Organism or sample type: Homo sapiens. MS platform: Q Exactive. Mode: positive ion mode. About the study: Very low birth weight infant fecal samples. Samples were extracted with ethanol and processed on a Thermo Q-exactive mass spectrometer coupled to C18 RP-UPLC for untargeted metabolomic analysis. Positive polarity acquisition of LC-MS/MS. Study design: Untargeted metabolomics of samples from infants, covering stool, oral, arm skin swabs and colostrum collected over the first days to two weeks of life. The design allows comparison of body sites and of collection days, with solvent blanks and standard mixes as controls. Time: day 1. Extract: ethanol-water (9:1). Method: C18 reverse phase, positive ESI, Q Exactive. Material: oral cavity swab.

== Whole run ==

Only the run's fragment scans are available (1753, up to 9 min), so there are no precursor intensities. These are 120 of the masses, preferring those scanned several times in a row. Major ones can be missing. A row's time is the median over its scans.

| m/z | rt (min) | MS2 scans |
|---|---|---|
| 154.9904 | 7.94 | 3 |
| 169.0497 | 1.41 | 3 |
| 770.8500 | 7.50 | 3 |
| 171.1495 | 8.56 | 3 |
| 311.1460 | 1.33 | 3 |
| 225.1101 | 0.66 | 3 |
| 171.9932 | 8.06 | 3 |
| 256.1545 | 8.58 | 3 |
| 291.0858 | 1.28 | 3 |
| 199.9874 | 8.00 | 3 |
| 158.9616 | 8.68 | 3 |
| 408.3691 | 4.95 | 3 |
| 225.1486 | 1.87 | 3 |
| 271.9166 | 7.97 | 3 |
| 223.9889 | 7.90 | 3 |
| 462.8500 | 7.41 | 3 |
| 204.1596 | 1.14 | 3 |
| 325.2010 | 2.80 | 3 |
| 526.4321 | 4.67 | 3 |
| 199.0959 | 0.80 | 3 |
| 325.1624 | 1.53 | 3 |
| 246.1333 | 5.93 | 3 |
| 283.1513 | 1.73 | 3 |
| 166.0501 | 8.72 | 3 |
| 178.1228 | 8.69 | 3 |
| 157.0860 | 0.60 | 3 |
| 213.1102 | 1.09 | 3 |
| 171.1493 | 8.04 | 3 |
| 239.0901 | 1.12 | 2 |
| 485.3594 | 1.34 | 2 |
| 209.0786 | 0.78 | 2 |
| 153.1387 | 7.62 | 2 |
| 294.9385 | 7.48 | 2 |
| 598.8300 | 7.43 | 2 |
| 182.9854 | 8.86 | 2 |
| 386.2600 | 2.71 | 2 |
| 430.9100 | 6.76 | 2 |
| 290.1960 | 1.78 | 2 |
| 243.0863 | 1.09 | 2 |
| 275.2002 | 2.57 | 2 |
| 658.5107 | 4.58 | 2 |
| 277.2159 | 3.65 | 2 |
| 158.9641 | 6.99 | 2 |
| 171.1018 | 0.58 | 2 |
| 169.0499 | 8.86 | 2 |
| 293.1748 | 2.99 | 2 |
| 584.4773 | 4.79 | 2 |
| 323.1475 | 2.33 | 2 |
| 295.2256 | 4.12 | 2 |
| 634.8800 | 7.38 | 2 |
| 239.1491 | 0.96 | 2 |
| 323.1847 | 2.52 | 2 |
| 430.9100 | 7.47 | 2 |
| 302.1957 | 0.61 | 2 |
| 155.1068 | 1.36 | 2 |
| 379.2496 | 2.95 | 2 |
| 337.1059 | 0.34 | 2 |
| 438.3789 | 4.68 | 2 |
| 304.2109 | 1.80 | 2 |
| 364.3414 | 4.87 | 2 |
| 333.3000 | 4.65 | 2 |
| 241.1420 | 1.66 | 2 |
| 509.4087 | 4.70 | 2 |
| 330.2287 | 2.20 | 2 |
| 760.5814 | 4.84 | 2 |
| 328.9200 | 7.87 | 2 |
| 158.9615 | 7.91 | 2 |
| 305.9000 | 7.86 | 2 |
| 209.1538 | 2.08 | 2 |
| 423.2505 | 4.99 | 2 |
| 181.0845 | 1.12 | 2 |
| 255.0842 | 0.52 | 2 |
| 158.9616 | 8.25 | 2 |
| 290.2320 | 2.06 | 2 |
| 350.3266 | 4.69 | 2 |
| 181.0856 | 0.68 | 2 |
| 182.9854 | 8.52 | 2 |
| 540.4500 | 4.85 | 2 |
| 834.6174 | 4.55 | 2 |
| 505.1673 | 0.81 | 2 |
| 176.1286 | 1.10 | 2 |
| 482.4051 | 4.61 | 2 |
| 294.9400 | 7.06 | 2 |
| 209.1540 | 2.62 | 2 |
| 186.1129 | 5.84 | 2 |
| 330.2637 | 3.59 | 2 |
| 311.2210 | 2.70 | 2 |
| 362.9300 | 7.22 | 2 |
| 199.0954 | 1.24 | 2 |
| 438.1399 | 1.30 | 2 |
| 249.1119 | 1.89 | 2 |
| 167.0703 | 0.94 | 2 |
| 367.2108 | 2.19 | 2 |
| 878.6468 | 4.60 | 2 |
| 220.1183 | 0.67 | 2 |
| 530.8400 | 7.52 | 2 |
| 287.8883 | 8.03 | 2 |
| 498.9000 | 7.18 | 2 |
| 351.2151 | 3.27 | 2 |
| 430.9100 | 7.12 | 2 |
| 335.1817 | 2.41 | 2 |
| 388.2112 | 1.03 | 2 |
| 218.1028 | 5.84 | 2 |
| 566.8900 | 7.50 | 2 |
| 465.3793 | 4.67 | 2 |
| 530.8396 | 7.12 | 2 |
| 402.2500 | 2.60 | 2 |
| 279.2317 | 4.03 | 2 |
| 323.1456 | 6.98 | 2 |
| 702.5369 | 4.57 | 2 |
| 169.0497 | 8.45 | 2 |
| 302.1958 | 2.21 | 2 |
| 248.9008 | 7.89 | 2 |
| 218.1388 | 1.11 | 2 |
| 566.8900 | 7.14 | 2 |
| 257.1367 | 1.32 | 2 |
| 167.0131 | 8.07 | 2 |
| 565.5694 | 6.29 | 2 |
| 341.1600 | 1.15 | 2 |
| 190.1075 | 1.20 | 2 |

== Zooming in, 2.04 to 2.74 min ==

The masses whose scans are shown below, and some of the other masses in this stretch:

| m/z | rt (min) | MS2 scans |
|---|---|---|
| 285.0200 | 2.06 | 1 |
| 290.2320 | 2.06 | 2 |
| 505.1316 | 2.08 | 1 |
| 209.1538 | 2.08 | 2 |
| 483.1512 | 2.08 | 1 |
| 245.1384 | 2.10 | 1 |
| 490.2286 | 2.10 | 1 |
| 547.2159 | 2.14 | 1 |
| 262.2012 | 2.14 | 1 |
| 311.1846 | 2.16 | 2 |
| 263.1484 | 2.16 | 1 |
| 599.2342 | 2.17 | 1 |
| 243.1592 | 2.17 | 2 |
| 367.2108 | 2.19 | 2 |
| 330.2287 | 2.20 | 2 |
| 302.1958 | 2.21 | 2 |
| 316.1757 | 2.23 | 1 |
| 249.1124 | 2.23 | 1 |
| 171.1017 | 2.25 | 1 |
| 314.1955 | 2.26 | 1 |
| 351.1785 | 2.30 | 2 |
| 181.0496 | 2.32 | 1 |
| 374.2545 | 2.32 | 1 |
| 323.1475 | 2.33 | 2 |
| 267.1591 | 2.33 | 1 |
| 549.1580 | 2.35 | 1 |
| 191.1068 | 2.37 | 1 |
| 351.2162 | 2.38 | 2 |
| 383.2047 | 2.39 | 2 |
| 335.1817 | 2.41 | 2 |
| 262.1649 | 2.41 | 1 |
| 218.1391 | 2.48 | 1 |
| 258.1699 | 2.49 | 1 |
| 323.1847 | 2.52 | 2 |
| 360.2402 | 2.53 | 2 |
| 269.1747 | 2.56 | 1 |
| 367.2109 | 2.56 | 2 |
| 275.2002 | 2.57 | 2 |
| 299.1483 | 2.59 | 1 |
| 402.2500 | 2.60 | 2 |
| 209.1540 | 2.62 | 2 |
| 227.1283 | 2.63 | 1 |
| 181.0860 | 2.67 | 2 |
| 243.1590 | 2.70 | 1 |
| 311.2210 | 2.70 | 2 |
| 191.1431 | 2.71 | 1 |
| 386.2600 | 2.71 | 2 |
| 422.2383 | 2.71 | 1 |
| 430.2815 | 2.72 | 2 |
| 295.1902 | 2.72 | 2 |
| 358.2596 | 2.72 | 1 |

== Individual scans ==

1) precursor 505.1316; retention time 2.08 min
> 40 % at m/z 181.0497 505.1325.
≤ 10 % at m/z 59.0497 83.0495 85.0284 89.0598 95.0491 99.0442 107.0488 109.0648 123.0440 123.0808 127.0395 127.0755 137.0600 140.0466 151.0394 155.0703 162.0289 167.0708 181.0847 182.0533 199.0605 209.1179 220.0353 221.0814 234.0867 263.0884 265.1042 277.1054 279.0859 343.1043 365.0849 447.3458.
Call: Tentatively 4-Hydroxy-2-methoxyphenol 1-O-(6-O-syringoyl)glucoside, COc1cc(O)ccc1OC1OC(COC(=O)c2cc(OC)c(O)c(OC)c2)C(O)C(O)C1O or a related isomer (C22H26O12, [M+Na]+). (p = 0.51). Class: Tannins.
Ranked candidates for C22H26O12 [M+Na]+:
- 0.10 4-Hydroxy-2-methoxyphenol 1-O-(6-O-syringoyl)glucoside, COc1cc(O)ccc1OC1OC(COC(=O)c2cc(OC)c(O)c(OC)c2)C(O)C(O)C1O
- 0.08 COc1cc(OC2OC(COC(=O)c3cc(OC)c(O)c(OC)c3)C(O)C(O)C2O)ccc1O
- 0.82 something else
Peaks:
- 85.0284 = C4H5O2+
- 95.0491 = C6H7O+
- 99.0442 = C5H7O2+
- 151.0394 = C8H7O3+
- 155.0703 = C8H11O3+
- 162.0289 = C7H7NaO3+•
- 181.0497 = C9H9O4+
- 277.1054 = C13H18NaO5+
- 279.0859 = C14H15O6+
- 505.1325 = precursor

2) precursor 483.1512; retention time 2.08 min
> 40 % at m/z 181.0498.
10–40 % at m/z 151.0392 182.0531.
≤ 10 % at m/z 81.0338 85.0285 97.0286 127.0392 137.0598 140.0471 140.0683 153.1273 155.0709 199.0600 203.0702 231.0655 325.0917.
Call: Appears at about the same time as scan 1, and together they fit one molecule, C22H26O12, as [M+Na]+ there and [M+H]+ here. From this scan alone: Tentatively COc1cc(OC2OC(COC(=O)c3cc(OC)c(O)c(OC)c3)C(O)C(O)C2O)ccc1O or a related isomer (C22H26O12, [M+H]+). (p = 0.51).
Ranked candidates for C22H26O12 [M+H]+:
- 0.16 COc1cc(OC2OC(COC(=O)c3cc(OC)c(O)c(OC)c3)C(O)C(O)C2O)ccc1O
- 0.04 4-Hydroxy-2-methoxyphenol 1-O-(6-O-syringoyl)glucoside, COc1cc(O)ccc1OC1OC(COC(=O)c2cc(OC)c(O)c(OC)c2)C(O)C(O)C1O
- 0.80 something else
Peaks:
- 151.0392 = C8H7O3+
- 181.0498 = C9H9O4+
- 199.0600 = C9H11O5+
- 231.0655 = C13H11O4+

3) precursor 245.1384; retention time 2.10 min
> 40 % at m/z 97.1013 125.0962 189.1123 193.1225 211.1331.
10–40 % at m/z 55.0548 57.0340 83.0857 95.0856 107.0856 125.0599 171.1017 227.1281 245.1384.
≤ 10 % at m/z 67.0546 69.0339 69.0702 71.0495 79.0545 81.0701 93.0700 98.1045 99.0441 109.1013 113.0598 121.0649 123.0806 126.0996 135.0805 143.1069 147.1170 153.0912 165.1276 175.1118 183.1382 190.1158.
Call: Ion formula C12H21O5+; adduct and structure open. (p = 1.00).
Peaks:
- 55.0548 = C4H7+ (C8H14O5 lost)
- 57.0340 = C3H5O+ (C9H16O4 lost)
- 67.0546 = C5H7+ (C7H14O5 lost)
- 69.0339 = C4H5O+ (C8H16O4 lost)
- 71.0495 = C4H7O+ (C8H14O4 lost)
- 79.0545 = C6H7+ (C6H14O5 lost)
- 81.0701 = C6H9+ (C6H12O5 lost)
- 83.0857 = C6H11+ (C6H10O5 lost)
- 93.0700 = C7H9+ (C5H12O5 lost)
- 95.0856 = C7H11+ (C5H10O5 lost)
- 97.1013 = C7H13+ (C5H8O5 lost)
- 99.0441 = C5H7O2+ (C7H14O3 lost)
- 107.0856 = C8H11+ (C4H10O5 lost)
- 121.0649 = C8H9O+
- 125.0599 = C7H9O2+ (C5H12O3 lost)
- 125.0962 = C8H13O+ (C4H8O4 lost)
- 135.0805 = C9H11O+
- 153.0912 = C9H13O2+ (C3H8O3 lost)
- 165.1276 = C11H17O+ (CH4O4 lost)
- 171.1017 = C9H15O3+ (C3H6O2 lost)
- 183.1382 = C11H19O2+ (CH2O3 lost)
- 189.1123 = C9H17O4+ (C3H4O lost)
- 227.1281 = C12H19O4+ (H2O lost)
- 245.1384 = precursor

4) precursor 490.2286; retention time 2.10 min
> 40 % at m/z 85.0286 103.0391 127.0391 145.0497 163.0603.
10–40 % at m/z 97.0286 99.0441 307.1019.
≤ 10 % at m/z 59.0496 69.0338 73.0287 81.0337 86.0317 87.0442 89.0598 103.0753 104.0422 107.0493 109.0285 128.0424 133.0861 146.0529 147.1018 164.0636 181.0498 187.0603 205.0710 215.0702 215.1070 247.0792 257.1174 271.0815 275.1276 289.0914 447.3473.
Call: Tentatively CC(CCc1ccc(O)cc1)OC1OC(COC(=O)CC(C)(O)CC(=O)O)C(O)C(O)C1O or a related isomer (C22H32O11, [M+NH4]+). (p = 0.51).
Ranked candidates for C22H32O11 [M+NH4]+:
- 0.24 CC(CCc1ccc(O)cc1)OC1OC(COC(=O)CC(C)(O)CC(=O)O)C(O)C(O)C1O
- 0.76 something else
Peaks:
- 59.0496 = C3H7O+
- 85.0286 = C4H5O2+
- 89.0598 = C4H9O2+
- 97.0286 = C5H5O2+
- 99.0441 = C5H7O2+
- 103.0391 = C4H7O3+
- 103.0753 = C5H11O2+
- 107.0493 = C7H7O+
- 109.0285 = C6H5O2+
- 127.0391 = C6H7O3+
- 133.0861 = C6H13O3+
- 145.0497 = C6H9O4+
- 163.0603 = C6H11O5+
- 187.0603 = C8H11O5+
- 205.0710 = C8H13O6+
- 271.0815 = C12H15O7+
- 307.1019 = C12H19O9+ (C10H17NO2 lost)

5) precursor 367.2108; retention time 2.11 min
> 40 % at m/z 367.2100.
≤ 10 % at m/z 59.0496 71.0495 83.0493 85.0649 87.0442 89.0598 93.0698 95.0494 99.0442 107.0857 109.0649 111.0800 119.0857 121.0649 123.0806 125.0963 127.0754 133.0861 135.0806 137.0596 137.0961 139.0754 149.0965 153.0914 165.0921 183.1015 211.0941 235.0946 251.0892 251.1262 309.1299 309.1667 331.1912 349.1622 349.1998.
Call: C20H31O6+; most likely C20H30O6 as [M+H]+. No structure assigned. This scan alone may not settle the call. (p = 0.75).
Peaks:
- 59.0496 = C3H7O+
- 71.0495 = C4H7O+
- 83.0493 = C5H7O+
- 85.0649 = C5H9O+
- 87.0442 = C4H7O2+
- 89.0598 = C4H9O2+
- 93.0698 = C7H9+
- 95.0494 = C6H7O+
- 99.0442 = C5H7O2+
- 107.0857 = C8H11+
- 109.0649 = C7H9O+
- 111.0800 = C7H11O+
- 119.0857 = C9H11+
- 121.0649 = C8H9O+
- 125.0963 = C8H13O+
- 127.0754 = C7H11O2+
- 133.0861 = C6H13O3+
- 135.0806 = C9H11O+
- 137.0596 = C8H9O2+
- 137.0961 = C9H13O+
- 139.0754 = C8H11O2+
- 149.0965 = C10H13O+
- 153.0914 = C9H13O2+
- 165.0921 = C10H13O2+
- 183.1015 = C10H15O3+ (C10H16O3 lost)
- 331.1912 = C20H27O4+ (2 H2O lost)
- 349.1998 = C20H29O5+ (H2O lost)
- 367.2100 = precursor

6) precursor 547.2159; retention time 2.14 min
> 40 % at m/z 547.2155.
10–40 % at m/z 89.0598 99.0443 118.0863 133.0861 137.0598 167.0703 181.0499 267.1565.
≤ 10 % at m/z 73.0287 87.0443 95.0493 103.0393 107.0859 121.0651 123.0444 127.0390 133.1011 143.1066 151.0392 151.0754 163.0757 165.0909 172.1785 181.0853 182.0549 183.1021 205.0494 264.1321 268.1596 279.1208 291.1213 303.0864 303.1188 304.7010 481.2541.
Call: C26H36NaO11+; most likely C26H36O11 as [M+Na]+. No structure assigned. (p = 0.87).
Peaks:
- 73.0287 = C3H5O2+
- 87.0443 = C4H7O2+
- 89.0598 = C4H9O2+
- 95.0493 = C6H7O+
- 99.0443 = C5H7O2+
- 103.0393 = C4H7O3+
- 107.0859 = C8H11+
- 121.0651 = C8H9O+
- 123.0444 = C7H7O2+
- 127.0390 = C6H7O3+
- 133.0861 = C6H13O3+
- 133.1011 = C10H13+
- 137.0598 = C8H9O2+
- 143.1066 = C8H15O2+
- 151.0392 = C8H7O3+
- 151.0754 = C9H11O2+
- 163.0757 = C10H11O2+
- 165.0909 = C10H13O2+
- 167.0703 = C9H11O3+
- 181.0499 = C9H9O4+
- 181.0853 = C10H13O3+
- 183.1021 = C10H15O3+
- 205.0494 = C11H9O4+
- 267.1565 = C13H24NaO4+
- 279.1208 = C13H20NaO5+
- 303.0864 = C16H15O6+
- 303.1188 = C15H20NaO5+
- 547.2155 = precursor

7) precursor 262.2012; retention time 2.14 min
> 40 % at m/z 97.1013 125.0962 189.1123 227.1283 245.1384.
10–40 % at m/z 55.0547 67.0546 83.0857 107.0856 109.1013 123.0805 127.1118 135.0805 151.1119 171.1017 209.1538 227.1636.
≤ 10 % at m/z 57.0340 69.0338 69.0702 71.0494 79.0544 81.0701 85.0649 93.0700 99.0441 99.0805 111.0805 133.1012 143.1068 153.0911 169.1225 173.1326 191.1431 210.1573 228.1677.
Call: Best ion formula, uncertain: C13H28NO4+. (p = 0.55).
Peaks:
- 55.0547 = C4H7+
- 57.0340 = C3H5O+
- 67.0546 = C5H7+
- 69.0338 = C4H5O+
- 69.0702 = C5H9+ (C8H19NO4 lost)
- 71.0494 = C4H7O+ (C9H21NO3 lost)
- 79.0544 = C6H7+
- 81.0701 = C6H9+
- 83.0857 = C6H11+ (C7H17NO4 lost)
- 85.0649 = C5H9O+ (C8H19NO3 lost)
- 93.0700 = C7H9+
- 97.1013 = C7H13+ (C6H15NO4 lost)
- 99.0441 = C5H7O2+
- 99.0805 = C6H11O+ (C7H17NO3 lost)
- 107.0856 = C8H11+
- 109.1013 = C8H13+
- 125.0962 = C8H13O+
- 127.1118 = C8H15O+ (C5H13NO3 lost)
- 133.1012 = C10H13+
- 135.0805 = C9H11O+
- 143.1068 = C8H15O2+ (C5H13NO2 lost)
- 151.1119 = C10H15O+
- 169.1225 = C10H17O2+
- 173.1326 = C13H17+
- 189.1123 = C9H17O4+ (C4H11N lost)
- 191.1431 = C13H19O+
- 209.1538 = C13H21O2+ (2 H2O + NH3 lost)
- 227.1636 = C13H23O3+ (H2O + NH3 lost)

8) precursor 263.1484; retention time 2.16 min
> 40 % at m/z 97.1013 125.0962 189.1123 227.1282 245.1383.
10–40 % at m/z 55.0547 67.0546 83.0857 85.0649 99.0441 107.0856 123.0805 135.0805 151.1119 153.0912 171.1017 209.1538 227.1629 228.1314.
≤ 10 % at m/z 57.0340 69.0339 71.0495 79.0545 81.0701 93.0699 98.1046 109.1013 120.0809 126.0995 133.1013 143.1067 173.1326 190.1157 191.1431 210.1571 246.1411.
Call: [M+H]+ of C12H22O6. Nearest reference: MG 9:1;O2; the fit is partial. Only the carbons, unsaturation and extra oxygens of the chain are known. (monoacylglycerol).
Peaks:
- 55.0547 = C4H7+
- 57.0340 = C3H5O+
- 67.0546 = C5H7+ (C7H16O6 lost)
- 69.0339 = C4H5O+ (C8H18O5 lost)
- 79.0545 = C6H7+
- 81.0701 = C6H9+ (C6H14O6 lost)
- 83.0857 = C6H11+ (C6H12O6 lost)
- 93.0699 = C7H9+
- 97.1013 = C7H13+ (C5H10O6 lost)
- 107.0856 = C8H11+
- 109.1013 = C8H13+ (C4H10O6 lost)
- 125.0962 = C8H13O+ (C4H10O5 lost)
- 135.0805 = C9H11O+
- 143.1067 = C8H15O2+ (C4H8O4 lost)
- 153.0912 = C9H13O2+
- 171.1017 = C9H15O3+ (C3H8O3 lost)
- 189.1123 = C9H17O4+ (C3H6O2 lost)
- 227.1282 = C12H19O4+ (2 H2O lost)
- 245.1383 = C12H21O5+ (H2O lost)

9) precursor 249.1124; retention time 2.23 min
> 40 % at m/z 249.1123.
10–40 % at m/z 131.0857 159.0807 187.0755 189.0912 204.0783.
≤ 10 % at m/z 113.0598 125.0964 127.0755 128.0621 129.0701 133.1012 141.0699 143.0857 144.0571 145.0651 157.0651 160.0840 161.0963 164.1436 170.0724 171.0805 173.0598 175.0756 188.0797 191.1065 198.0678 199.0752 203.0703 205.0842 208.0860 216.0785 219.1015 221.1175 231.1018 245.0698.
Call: Ion formula C14H17O4+; adduct and structure open. (p = 1.00).
Peaks:
- 113.0598 = C6H9O2+ (C8H8O2 lost)
- 125.0964 = C8H13O+ (C6H4O3 lost)
- 127.0755 = C7H11O2+ (C7H6O2 lost)
- 129.0701 = C10H9+ (C4H8O4 lost)
- 131.0857 = C10H11+ (C4H6O4 lost)
- 133.1012 = C10H13+ (C4H4O4 lost)
- 141.0699 = C11H9+ (C3H8O4 lost)
- 143.0857 = C11H11+ (C3H6O4 lost)
- 145.0651 = C10H9O+ (C4H8O3 lost)
- 157.0651 = C11H9O+ (C3H8O3 lost)
- 159.0807 = C11H11O+ (C3H6O3 lost)
- 161.0963 = C11H13O+ (C3H4O3 lost)
- 170.0724 = C12H10O+•
- 171.0805 = C12H11O+ (C2H6O3 lost)
- 173.0598 = C11H9O2+ (C3H8O2 lost)
- 175.0756 = C11H11O2+ (C3H6O2 lost)
- 187.0755 = C12H11O2+ (C2H6O2 lost)
- 189.0912 = C12H13O2+ (C2H4O2 lost)
- 191.1065 = C12H15O2+ (C2H2O2 lost)
- 199.0752 = C13H11O2+
- 203.0703 = C12H11O3+ (C2H6O lost)
- 204.0783 = C12H12O3+•
- 216.0785 = C13H12O3+•
- 219.1015 = C13H15O3+ (CH2O lost)
- 221.1175 = C13H17O3+ (CO lost)
- 231.1018 = C14H15O3+ (H2O lost)
- 249.1123 = precursor

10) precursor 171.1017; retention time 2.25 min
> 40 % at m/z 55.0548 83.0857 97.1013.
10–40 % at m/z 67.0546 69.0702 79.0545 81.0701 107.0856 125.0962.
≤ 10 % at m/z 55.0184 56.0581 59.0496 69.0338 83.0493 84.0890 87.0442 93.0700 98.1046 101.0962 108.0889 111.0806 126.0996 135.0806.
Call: Ion formula C9H15O3+; adduct and structure open. (p = 1.00). Class: Lactones.
Peaks:
- 55.0184 = C3H3O+ (C6H12O2 lost)
- 55.0548 = C4H7+ (C5H8O3 lost)
- 67.0546 = C5H7+ (C4H8O3 lost)
- 69.0338 = C4H5O+ (C5H10O2 lost)
- 69.0702 = C5H9+ (C4H6O3 lost)
- 79.0545 = C6H7+ (C3H8O3 lost)
- 81.0701 = C6H9+ (C3H6O3 lost)
- 83.0493 = C5H7O+ (C4H8O2 lost)
- 83.0857 = C6H11+ (C3H4O3 lost)
- 87.0442 = C4H7O2+ (C5H8O lost)
- 93.0700 = C7H9+ (C2H6O3 lost)
- 97.1013 = C7H13+ (C2H2O3 lost)
- 107.0856 = C8H11+ (CH2O2 + H2O lost)
- 125.0962 = C8H13O+ (CH2O2 lost)

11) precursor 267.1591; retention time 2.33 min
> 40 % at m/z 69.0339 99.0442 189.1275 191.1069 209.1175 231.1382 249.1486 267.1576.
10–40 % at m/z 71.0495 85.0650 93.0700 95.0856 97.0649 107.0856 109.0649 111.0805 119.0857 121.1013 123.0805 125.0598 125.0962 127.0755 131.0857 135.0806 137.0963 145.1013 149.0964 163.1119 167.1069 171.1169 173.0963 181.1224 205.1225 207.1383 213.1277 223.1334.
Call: Ion formula C15H23O4+; adduct and structure open. (p = 1.00).
Peaks:
- 69.0339 = C4H5O+ (C11H18O3 lost)
- 71.0495 = C4H7O+ (C11H16O3 lost)
- 85.0650 = C5H9O+ (C10H14O3 lost)
- 93.0700 = C7H9+ (C8H14O4 lost)
- 95.0856 = C7H11+ (C8H12O4 lost)
- 97.0649 = C6H9O+ (C9H14O3 lost)
- 99.0442 = C5H7O2+ (C10H16O2 lost)
- 107.0856 = C8H11+ (C7H12O4 lost)
- 109.0649 = C7H9O+ (C8H14O3 lost)
- 111.0805 = C7H11O+ (C8H12O3 lost)
- 119.0857 = C9H11+ (C6H12O4 lost)
- 121.1013 = C9H13+ (C6H10O4 lost)
- 125.0598 = C7H9O2+ (C8H14O2 lost)
- 125.0962 = C8H13O+ (C7H10O3 lost)
- 127.0755 = C7H11O2+ (C8H12O2 lost)
- 131.0857 = C10H11+ (C5H12O4 lost)
- 135.0806 = C9H11O+ (C6H12O3 lost)
- 137.0963 = C9H13O+ (C6H10O3 lost)
- 145.1013 = C11H13+ (C4H10O4 lost)
- 149.0964 = C10H13O+ (C5H10O3 lost)
- 163.1119 = C11H15O+ (C4H8O3 lost)
- 167.1069 = C10H15O2+ (C5H8O2 lost)
- 171.1169 = C13H15+
- 173.0963 = C12H13O+
- 181.1224 = C11H17O2+ (C4H6O2 lost)
- 189.1275 = C13H17O+ (C2H6O3 lost)
- 191.1069 = C12H15O2+ (C3H8O2 lost)
- 205.1225 = C13H17O2+ (C2H6O2 lost)
- 207.1383 = C13H19O2+ (C2H4O2 lost)
- 209.1175 = C12H17O3+ (C3H6O lost)
- 213.1277 = C15H17O+ (3 H2O lost)
- 223.1334 = C13H19O3+ (C2H4O lost)
- 231.1382 = C15H19O2+ (2 H2O lost)
- 249.1486 = C15H21O3+ (H2O lost)
- 267.1576 = precursor

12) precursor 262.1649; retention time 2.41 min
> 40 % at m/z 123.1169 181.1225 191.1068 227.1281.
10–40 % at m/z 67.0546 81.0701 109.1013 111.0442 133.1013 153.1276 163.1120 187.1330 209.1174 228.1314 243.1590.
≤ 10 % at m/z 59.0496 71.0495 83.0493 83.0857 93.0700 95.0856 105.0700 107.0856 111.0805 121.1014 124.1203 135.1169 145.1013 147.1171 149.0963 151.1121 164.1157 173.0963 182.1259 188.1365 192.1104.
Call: C12H24NO5+; most likely C12H20O5 as [M+NH4]+. No structure assigned. (p = 0.96).
Peaks:
- 67.0546 = C5H7+ (C7H17NO5 lost)
- 71.0495 = C4H7O+ (C8H17NO4 lost)
- 81.0701 = C6H9+ (C6H15NO5 lost)
- 83.0493 = C5H7O+ (C7H17NO4 lost)
- 83.0857 = C6H11+ (C6H13NO5 lost)
- 93.0700 = C7H9+
- 95.0856 = C7H11+ (C5H13NO5 lost)
- 107.0856 = C8H11+
- 109.1013 = C8H13+ (C4H11NO5 lost)
- 111.0442 = C6H7O2+
- 111.0805 = C7H11O+ (C5H13NO4 lost)
- 121.1014 = C9H13+
- 123.1169 = C9H15+ (C3H9NO5 lost)
- 133.1013 = C10H13+
- 135.1169 = C10H15+
- 145.1013 = C11H13+
- 147.1171 = C11H15+
- 149.0963 = C10H13O+
- 151.1121 = C10H15O+
- 153.1276 = C10H17O+ (C2H7NO4 lost)
- 163.1120 = C11H15O+
- 173.0963 = C12H13O+
- 181.1225 = C11H17O2+
- 187.1330 = C10H19O3+ (C2H5NO2 lost)
- 191.1068 = C12H15O2+
- 209.1174 = C12H17O3+ (2 H2O + NH3 lost)
- 227.1281 = C12H19O4+ (H2O + NH3 lost)

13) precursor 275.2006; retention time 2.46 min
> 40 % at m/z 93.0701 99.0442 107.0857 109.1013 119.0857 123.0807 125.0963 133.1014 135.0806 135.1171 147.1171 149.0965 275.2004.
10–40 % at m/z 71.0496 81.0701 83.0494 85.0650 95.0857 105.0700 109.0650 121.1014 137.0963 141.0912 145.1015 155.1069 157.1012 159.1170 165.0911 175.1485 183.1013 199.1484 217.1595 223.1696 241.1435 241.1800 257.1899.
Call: Ion formula C18H27O2+; adduct and structure open. (p = 1.00).
Peaks:
- 71.0496 = C4H7O+
- 81.0701 = C6H9+ (C12H18O2 lost)
- 83.0494 = C5H7O+ (C13H20O lost)
- 85.0650 = C5H9O+ (C13H18O lost)
- 93.0701 = C7H9+ (C11H18O2 lost)
- 95.0857 = C7H11+ (C11H16O2 lost)
- 99.0442 = C5H7O2+ (C13H20 lost)
- 105.0700 = C8H9+ (C10H18O2 lost)
- 107.0857 = C8H11+ (C10H16O2 lost)
- 109.0650 = C7H9O+ (C11H18O lost)
- 109.1013 = C8H13+ (C10H14O2 lost)
- 119.0857 = C9H11+ (C9H16O2 lost)
- 121.1014 = C9H13+ (C9H14O2 lost)
- 125.0963 = C8H13O+ (C10H14O lost)
- 133.1014 = C10H13+ (C8H14O2 lost)
- 135.0806 = C9H11O+ (C9H16O lost)
- 135.1171 = C10H15+ (C8H12O2 lost)
- 137.0963 = C9H13O+ (C9H14O lost)
- 141.0912 = C8H13O2+ (C10H14 lost)
- 145.1015 = C11H13+ (C7H14O2 lost)
- 147.1171 = C11H15+ (C7H12O2 lost)
- 149.0965 = C10H13O+ (C8H14O lost)
- 155.1069 = C9H15O2+ (C9H12 lost)
- 157.1012 = C12H13+ (C6H14O2 lost)
- 159.1170 = C12H15+ (C6H12O2 lost)
- 165.0911 = C10H13O2+ (C8H14 lost)
- 175.1485 = C13H19+ (C5H8O2 lost)
- 199.1484 = C15H19+ (C3H8O2 lost)
- 217.1595 = C15H21O+ (C3H6O lost)
- 223.1696 = C14H23O2+ (C4H4 lost)
- 257.1899 = C18H25O+ (H2O lost)
- 275.2004 = precursor

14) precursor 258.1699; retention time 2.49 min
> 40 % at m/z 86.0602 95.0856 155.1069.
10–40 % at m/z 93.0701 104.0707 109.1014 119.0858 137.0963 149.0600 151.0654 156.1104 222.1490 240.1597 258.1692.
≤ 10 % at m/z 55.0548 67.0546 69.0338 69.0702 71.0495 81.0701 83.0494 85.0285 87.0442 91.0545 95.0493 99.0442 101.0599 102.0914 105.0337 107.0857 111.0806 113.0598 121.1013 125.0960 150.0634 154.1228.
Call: C13H24NO4+; most likely C13H23NO4 as [M+H]+. No structure assigned. (p = 0.88).
Peaks:
- 67.0546 = C5H7+ (C8H17NO4 lost)
- 69.0338 = C4H5O+ (C9H19NO3 lost)
- 71.0495 = C4H7O+ (C9H17NO3 lost)
- 81.0701 = C6H9+ (C7H15NO4 lost)
- 85.0285 = C4H5O2+ (C9H19NO2 lost)
- 86.0602 = C4H8NO+ (C9H16O3 lost)
- 87.0442 = C4H7O2+ (C9H17NO2 lost)
- 93.0701 = C7H9+ (C6H15NO4 lost)
- 95.0856 = C7H11+ (C6H13NO4 lost)
- 99.0442 = C5H7O2+ (C8H17NO2 lost)
- 101.0599 = C5H9O2+ (C8H15NO2 lost)
- 102.0914 = C5H12NO+ (C8H12O3 lost)
- 104.0707 = C4H10NO2+ (C9H14O2 lost)
- 105.0337 = C7H5O+
- 107.0857 = C8H11+ (C5H13NO4 lost)
- 109.1014 = C8H13+ (C5H11NO4 lost)
- 111.0806 = C7H11O+ (C6H13NO3 lost)
- 113.0598 = C6H9O2+ (C7H15NO2 lost)
- 119.0858 = C9H11+
- 121.1013 = C9H13+ (C4H11NO4 lost)
- 137.0963 = C9H13O+ (C4H11NO3 lost)
- 154.1228 = C9H16NO+ (C4H8O3 lost)
- 155.1069 = C9H15O2+ (C4H9NO2 lost)
- 222.1490 = C13H20NO2+ (2 H2O lost)
- 240.1597 = C13H22NO3+ (H2O lost)
- 258.1692 = precursor

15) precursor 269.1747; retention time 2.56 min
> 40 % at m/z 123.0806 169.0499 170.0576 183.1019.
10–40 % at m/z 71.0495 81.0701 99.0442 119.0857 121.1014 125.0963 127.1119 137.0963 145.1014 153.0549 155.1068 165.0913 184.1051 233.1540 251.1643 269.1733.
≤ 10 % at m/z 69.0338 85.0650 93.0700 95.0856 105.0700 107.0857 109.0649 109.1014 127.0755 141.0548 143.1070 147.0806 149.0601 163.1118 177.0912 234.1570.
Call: Ion formula C15H25O4+; adduct and structure open. (p = 1.00).
Peaks:
- 69.0338 = C4H5O+
- 71.0495 = C4H7O+ (C11H18O3 lost)
- 81.0701 = C6H9+ (C9H16O4 lost)
- 85.0650 = C5H9O+ (C10H16O3 lost)
- 93.0700 = C7H9+ (C8H16O4 lost)
- 95.0856 = C7H11+ (C8H14O4 lost)
- 99.0442 = C5H7O2+ (C10H18O2 lost)
- 105.0700 = C8H9+ (C7H16O4 lost)
- 107.0857 = C8H11+ (C7H14O4 lost)
- 109.0649 = C7H9O+ (C8H16O3 lost)
- 109.1014 = C8H13+ (C7H12O4 lost)
- 119.0857 = C9H11+ (C6H14O4 lost)
- 121.1014 = C9H13+ (C6H12O4 lost)
- 125.0963 = C8H13O+ (C7H12O3 lost)
- 127.0755 = C7H11O2+ (C8H14O2 lost)
- 127.1119 = C8H15O+ (C7H10O3 lost)
- 137.0963 = C9H13O+ (C6H12O3 lost)
- 141.0548 = C7H9O3+ (C8H16O lost)
- 143.1070 = C8H15O2+ (C7H10O2 lost)
- 145.1014 = C11H13+
- 147.0806 = C10H11O+
- 153.0549 = C8H9O3+ (C7H16O lost)
- 155.1068 = C9H15O2+ (C6H10O2 lost)
- 163.1118 = C11H15O+ (C4H10O3 lost)
- 165.0913 = C10H13O2+ (C5H12O2 lost)
- 169.0499 = C8H9O4+ (C7H16 lost)
- 170.0576 = C8H10O4+•
- 183.1019 = C10H15O3+ (C5H10O lost)
- 233.1540 = C15H21O2+ (2 H2O lost)
- 251.1643 = C15H23O3+ (H2O lost)
- 269.1733 = precursor

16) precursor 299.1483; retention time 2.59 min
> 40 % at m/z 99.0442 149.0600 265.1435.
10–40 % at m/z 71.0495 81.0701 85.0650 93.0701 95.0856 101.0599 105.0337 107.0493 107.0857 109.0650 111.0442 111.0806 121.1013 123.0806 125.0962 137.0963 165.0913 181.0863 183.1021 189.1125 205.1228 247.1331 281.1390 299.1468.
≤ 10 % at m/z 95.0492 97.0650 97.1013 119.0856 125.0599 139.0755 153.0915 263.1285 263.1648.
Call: C15H23O6+; most likely C15H22O6 as [M+H]+. No structure assigned. (p = 0.86).
Ranked candidates for C15H22O6 [M+H]+:
- 0.49 2-[2-[2-(2-hydroxyethoxy)ethoxy]ethoxy]ethyl benzoate, O=C(OCCOCCOCCOCCO)c1ccccc1
- 0.04 O=C(c1ccccc1)C(O)COCCOCCOCCO
- 0.47 something else
Peaks:
- 71.0495 = C4H7O+
- 81.0701 = C6H9+
- 85.0650 = C5H9O+
- 93.0701 = C7H9+
- 95.0492 = C6H7O+
- 95.0856 = C7H11+
- 97.0650 = C6H9O+
- 97.1013 = C7H13+
- 99.0442 = C5H7O2+
- 101.0599 = C5H9O2+ (C10H14O4 lost)
- 105.0337 = C7H5O+ (C8H18O5 lost)
- 107.0493 = C7H7O+ (C8H16O5 lost)
- 107.0857 = C8H11+ (C7H12O6 lost)
- 109.0650 = C7H9O+ (C8H14O5 lost)
- 111.0442 = C6H7O2+ (C9H16O4 lost)
- 111.0806 = C7H11O+ (C8H12O5 lost)
- 119.0856 = C9H11+ (C6H12O6 lost)
- 121.1013 = C9H13+ (C6H10O6 lost)
- 125.0599 = C7H9O2+ (C8H14O4 lost)
- 125.0962 = C8H13O+ (C7H10O5 lost)
- 137.0963 = C9H13O+ (C6H10O5 lost)
- 139.0755 = C8H11O2+ (C7H12O4 lost)
- 149.0600 = C9H9O2+ (C6H14O4 lost)
- 153.0915 = C9H13O2+ (C6H10O4 lost)
- 165.0913 = C10H13O2+ (C5H10O4 lost)
- 181.0863 = C10H13O3+ (C5H10O3 lost)
- 183.1021 = C10H15O3+ (C5H8O3 lost)
- 189.1125 = C9H17O4+ (C6H6O2 lost)
- 205.1228 = C13H17O2+ (C2H6O4 lost)
- 263.1285 = C15H19O4+ (2 H2O lost)
- 281.1390 = C15H21O5+ (H2O lost)
- 299.1468 = precursor

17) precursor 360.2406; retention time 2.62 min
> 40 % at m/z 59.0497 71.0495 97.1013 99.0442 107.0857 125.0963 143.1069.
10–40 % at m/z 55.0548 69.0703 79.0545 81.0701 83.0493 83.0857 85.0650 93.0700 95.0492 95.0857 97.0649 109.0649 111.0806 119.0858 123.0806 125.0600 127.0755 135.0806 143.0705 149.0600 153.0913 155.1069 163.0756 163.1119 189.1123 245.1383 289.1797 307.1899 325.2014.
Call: C18H34NO6+; most likely C18H30O6 as [M+NH4]+. No structure assigned. (p = 0.97).
Peaks:
- 55.0548 = C4H7+
- 59.0497 = C3H7O+
- 69.0703 = C5H9+
- 71.0495 = C4H7O+
- 79.0545 = C6H7+
- 81.0701 = C6H9+
- 83.0493 = C5H7O+
- 83.0857 = C6H11+
- 85.0650 = C5H9O+
- 93.0700 = C7H9+
- 95.0492 = C6H7O+
- 95.0857 = C7H11+
- 97.0649 = C6H9O+
- 97.1013 = C7H13+
- 99.0442 = C5H7O2+
- 107.0857 = C8H11+
- 109.0649 = C7H9O+
- 111.0806 = C7H11O+
- 119.0858 = C9H11+
- 125.0600 = C7H9O2+
- 125.0963 = C8H13O+
- 127.0755 = C7H11O2+
- 135.0806 = C9H11O+
- 143.0705 = C7H11O3+
- 143.1069 = C8H15O2+
- 149.0600 = C9H9O2+
- 153.0913 = C9H13O2+
- 155.1069 = C9H15O2+
- 163.0756 = C10H11O2+
- 163.1119 = C11H15O+
- 189.1123 = C9H17O4+ (C9H17NO2 lost)
- 245.1383 = C12H21O5+ (C6H13NO lost)
- 289.1797 = C18H25O3+
- 307.1899 = C18H27O4+ (2 H2O + NH3 lost)
- 325.2014 = C18H29O5+ (H2O + NH3 lost)

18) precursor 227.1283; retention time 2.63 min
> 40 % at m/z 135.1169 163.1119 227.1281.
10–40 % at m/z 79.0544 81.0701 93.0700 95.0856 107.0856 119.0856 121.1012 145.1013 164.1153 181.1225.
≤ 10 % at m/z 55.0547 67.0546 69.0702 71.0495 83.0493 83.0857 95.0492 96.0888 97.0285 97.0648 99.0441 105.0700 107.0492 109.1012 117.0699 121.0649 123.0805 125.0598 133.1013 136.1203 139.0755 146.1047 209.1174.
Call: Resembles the [M+H]+ spectrum of Dodecanedioic acid (O=C(O)CCCCCCCCCCC(=O)O, m/z 231.1591); the precursor differs by -H4. Ion C12H19O4+, neutral C12H18O4. The link is tentative.
Peaks:
- 55.0547 = C4H7+ (C8H12O4 lost)
- 67.0546 = C5H7+ (C7H12O4 lost)
- 69.0702 = C5H9+ (C7H10O4 lost)
- 71.0495 = C4H7O+ (C8H12O3 lost)
- 79.0544 = C6H7+ (C6H12O4 lost)
- 81.0701 = C6H9+ (C6H10O4 lost)
- 83.0493 = C5H7O+ (C7H12O3 lost)
- 83.0857 = C6H11+ (C6H8O4 lost)
- 93.0700 = C7H9+ (C5H10O4 lost)
- 95.0492 = C6H7O+ (C6H12O3 lost)
- 95.0856 = C7H11+ (C5H8O4 lost)
- 97.0285 = C5H5O2+ (C7H14O2 lost)
- 97.0648 = C6H9O+ (C6H10O3 lost)
- 105.0700 = C8H9+ (C4H10O4 lost)
- 107.0492 = C7H7O+ (C5H12O3 lost)
- 107.0856 = C8H11+ (C4H8O4 lost)
- 109.1012 = C8H13+ (C4H6O4 lost)
- 117.0699 = C9H9+
- 119.0856 = C9H11+ (C3H8O4 lost)
- 121.0649 = C8H9O+ (C4H10O3 lost)
- 121.1012 = C9H13+ (C3H6O4 lost)
- 125.0598 = C7H9O2+ (C5H10O2 lost)
- 133.1013 = C10H13+ (C2H6O4 lost)
- 135.1169 = C10H15+ (C2H4O4 lost)
- 145.1013 = C11H13+
- 163.1119 = C11H15O+ (CH2O2 + H2O lost)
- 181.1225 = C11H17O2+ (CH2O2 lost)
- 209.1174 = C12H17O3+ (H2O lost)
- 227.1281 = precursor

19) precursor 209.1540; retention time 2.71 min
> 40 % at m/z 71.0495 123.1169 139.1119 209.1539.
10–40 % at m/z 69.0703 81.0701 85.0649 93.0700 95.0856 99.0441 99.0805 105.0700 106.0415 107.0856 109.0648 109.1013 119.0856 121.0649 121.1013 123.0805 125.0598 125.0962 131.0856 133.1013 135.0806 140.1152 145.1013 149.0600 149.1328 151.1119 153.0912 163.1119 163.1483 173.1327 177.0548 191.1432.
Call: Ion formula C13H21O2+; adduct and structure open. (p = 1.00).
Peaks:
- 69.0703 = C5H9+ (C8H12O2 lost)
- 71.0495 = C4H7O+ (C9H14O lost)
- 81.0701 = C6H9+ (C7H12O2 lost)
- 85.0649 = C5H9O+ (C8H12O lost)
- 93.0700 = C7H9+ (C6H12O2 lost)
- 95.0856 = C7H11+ (C6H10O2 lost)
- 99.0441 = C5H7O2+ (C8H14 lost)
- 99.0805 = C6H11O+ (C7H10O lost)
- 105.0700 = C8H9+ (C5H12O2 lost)
- 106.0415 = C7H6O+•
- 107.0856 = C8H11+ (C5H10O2 lost)
- 109.0648 = C7H9O+ (C6H12O lost)
- 109.1013 = C8H13+ (C5H8O2 lost)
- 119.0856 = C9H11+ (C4H10O2 lost)
- 121.0649 = C8H9O+ (C5H12O lost)
- 121.1013 = C9H13+ (C4H8O2 lost)
- 123.1169 = C9H15+ (C4H6O2 lost)
- 125.0598 = C7H9O2+ (C6H12 lost)
- 125.0962 = C8H13O+ (C5H8O lost)
- 131.0856 = C10H11+
- 133.1013 = C10H13+ (C3H8O2 lost)
- 135.0806 = C9H11O+ (C4H10O lost)
- 139.1119 = C9H15O+ (C4H6O lost)
- 145.1013 = C11H13+
- 149.1328 = C11H17+ (C2H4O2 lost)
- 151.1119 = C10H15O+ (C3H6O lost)
- 153.0912 = C9H13O2+ (C4H8 lost)
- 163.1119 = C11H15O+ (C2H6O lost)
- 163.1483 = C12H19+ (CH2O2 lost)
- 173.1327 = C13H17+ (2 H2O lost)
- 191.1432 = C13H19O+ (H2O lost)
- 209.1539 = precursor

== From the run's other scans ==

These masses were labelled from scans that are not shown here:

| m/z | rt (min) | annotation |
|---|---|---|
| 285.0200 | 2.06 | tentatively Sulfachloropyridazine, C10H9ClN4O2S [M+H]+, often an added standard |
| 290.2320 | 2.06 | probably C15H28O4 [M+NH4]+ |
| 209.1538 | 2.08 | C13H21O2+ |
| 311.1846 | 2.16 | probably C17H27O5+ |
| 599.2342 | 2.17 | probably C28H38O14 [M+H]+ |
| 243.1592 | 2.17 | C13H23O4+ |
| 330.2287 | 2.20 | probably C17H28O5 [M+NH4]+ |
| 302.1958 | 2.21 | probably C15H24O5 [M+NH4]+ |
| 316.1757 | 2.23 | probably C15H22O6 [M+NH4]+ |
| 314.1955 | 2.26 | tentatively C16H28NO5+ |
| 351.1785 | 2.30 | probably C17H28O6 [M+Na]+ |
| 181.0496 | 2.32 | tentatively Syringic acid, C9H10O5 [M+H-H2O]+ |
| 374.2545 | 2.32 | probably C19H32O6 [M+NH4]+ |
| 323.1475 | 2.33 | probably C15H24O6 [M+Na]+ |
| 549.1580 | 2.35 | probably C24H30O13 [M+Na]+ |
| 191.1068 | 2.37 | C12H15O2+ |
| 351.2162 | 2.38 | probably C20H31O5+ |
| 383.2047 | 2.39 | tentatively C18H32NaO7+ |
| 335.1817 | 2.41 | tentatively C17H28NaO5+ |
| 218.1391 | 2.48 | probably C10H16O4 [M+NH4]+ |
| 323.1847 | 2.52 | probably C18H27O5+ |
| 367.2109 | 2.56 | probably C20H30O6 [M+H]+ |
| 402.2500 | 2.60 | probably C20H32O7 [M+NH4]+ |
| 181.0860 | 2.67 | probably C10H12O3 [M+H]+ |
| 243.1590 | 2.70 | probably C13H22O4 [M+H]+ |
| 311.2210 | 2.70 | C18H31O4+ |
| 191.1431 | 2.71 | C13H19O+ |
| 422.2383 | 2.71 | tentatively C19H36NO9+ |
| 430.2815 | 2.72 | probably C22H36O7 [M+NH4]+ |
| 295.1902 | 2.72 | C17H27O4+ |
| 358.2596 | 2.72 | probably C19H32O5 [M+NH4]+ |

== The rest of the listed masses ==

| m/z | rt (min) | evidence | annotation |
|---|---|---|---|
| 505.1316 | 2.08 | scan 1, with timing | tentatively 4-Hydroxy-2-methoxyphenol 1-O-(6-O-syringoyl)glucoside or an isomer, C22H26O12 [M+Na]+, though it may just be [M+Na]+ of the molecule that gives 483.1512 (C22H26O12) |
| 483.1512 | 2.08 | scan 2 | tentatively COc1cc(OC2OC(COC(=O)c3cc(OC)c(O)c(OC)c3)C(O)C(O)C2O)ccc1O or an isomer, C22H26O12 [M+H]+ |
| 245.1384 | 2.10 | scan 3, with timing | probably [M+H-H2O]+ of the molecule that gives 263.1484 (tentatively MG 9:1;O2 or an isomer) |
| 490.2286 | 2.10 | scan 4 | tentatively CC(CCc1ccc(O)cc1)OC1OC(COC(=O)CC(C)(O)CC(=O)O)C(O)C(O)C1O or an isomer, C22H32O11 [M+NH4]+ |
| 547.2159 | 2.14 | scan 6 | probably C26H36O11 [M+Na]+ |
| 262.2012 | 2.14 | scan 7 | tentatively C13H28NO4+ |
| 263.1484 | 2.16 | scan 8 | tentatively MG 9:1;O2 or an isomer, C12H22O6 [M+H]+ |
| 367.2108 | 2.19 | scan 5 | probably C20H30O6 [M+H]+ |
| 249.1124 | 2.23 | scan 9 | C14H17O4+ |
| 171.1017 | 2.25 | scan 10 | C9H15O3+ |
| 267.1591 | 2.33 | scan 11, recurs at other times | C15H23O4+ (perhaps background, or a peak's tail) |
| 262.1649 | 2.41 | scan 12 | probably C12H20O5 [M+NH4]+ |
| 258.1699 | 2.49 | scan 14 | probably C13H23NO4 [M+H]+ |
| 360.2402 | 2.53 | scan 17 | probably C18H30O6 [M+NH4]+ |
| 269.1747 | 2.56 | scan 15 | C15H25O4+ |
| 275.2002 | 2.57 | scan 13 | C18H27O2+ |
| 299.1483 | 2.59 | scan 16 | probably C15H22O6 [M+H]+ |
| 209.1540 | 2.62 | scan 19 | C13H21O2+ |
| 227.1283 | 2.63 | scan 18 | probably C12H18O4 [M+H]+ |
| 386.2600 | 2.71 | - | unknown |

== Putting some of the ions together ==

- At 2.16 min, 2 masses probably come from one molecule, tentatively MG 9:1;O2 or an isomer (C12H22O6): 263.1484 [M+H]+ and 245.1384 [M+H-H2O]+.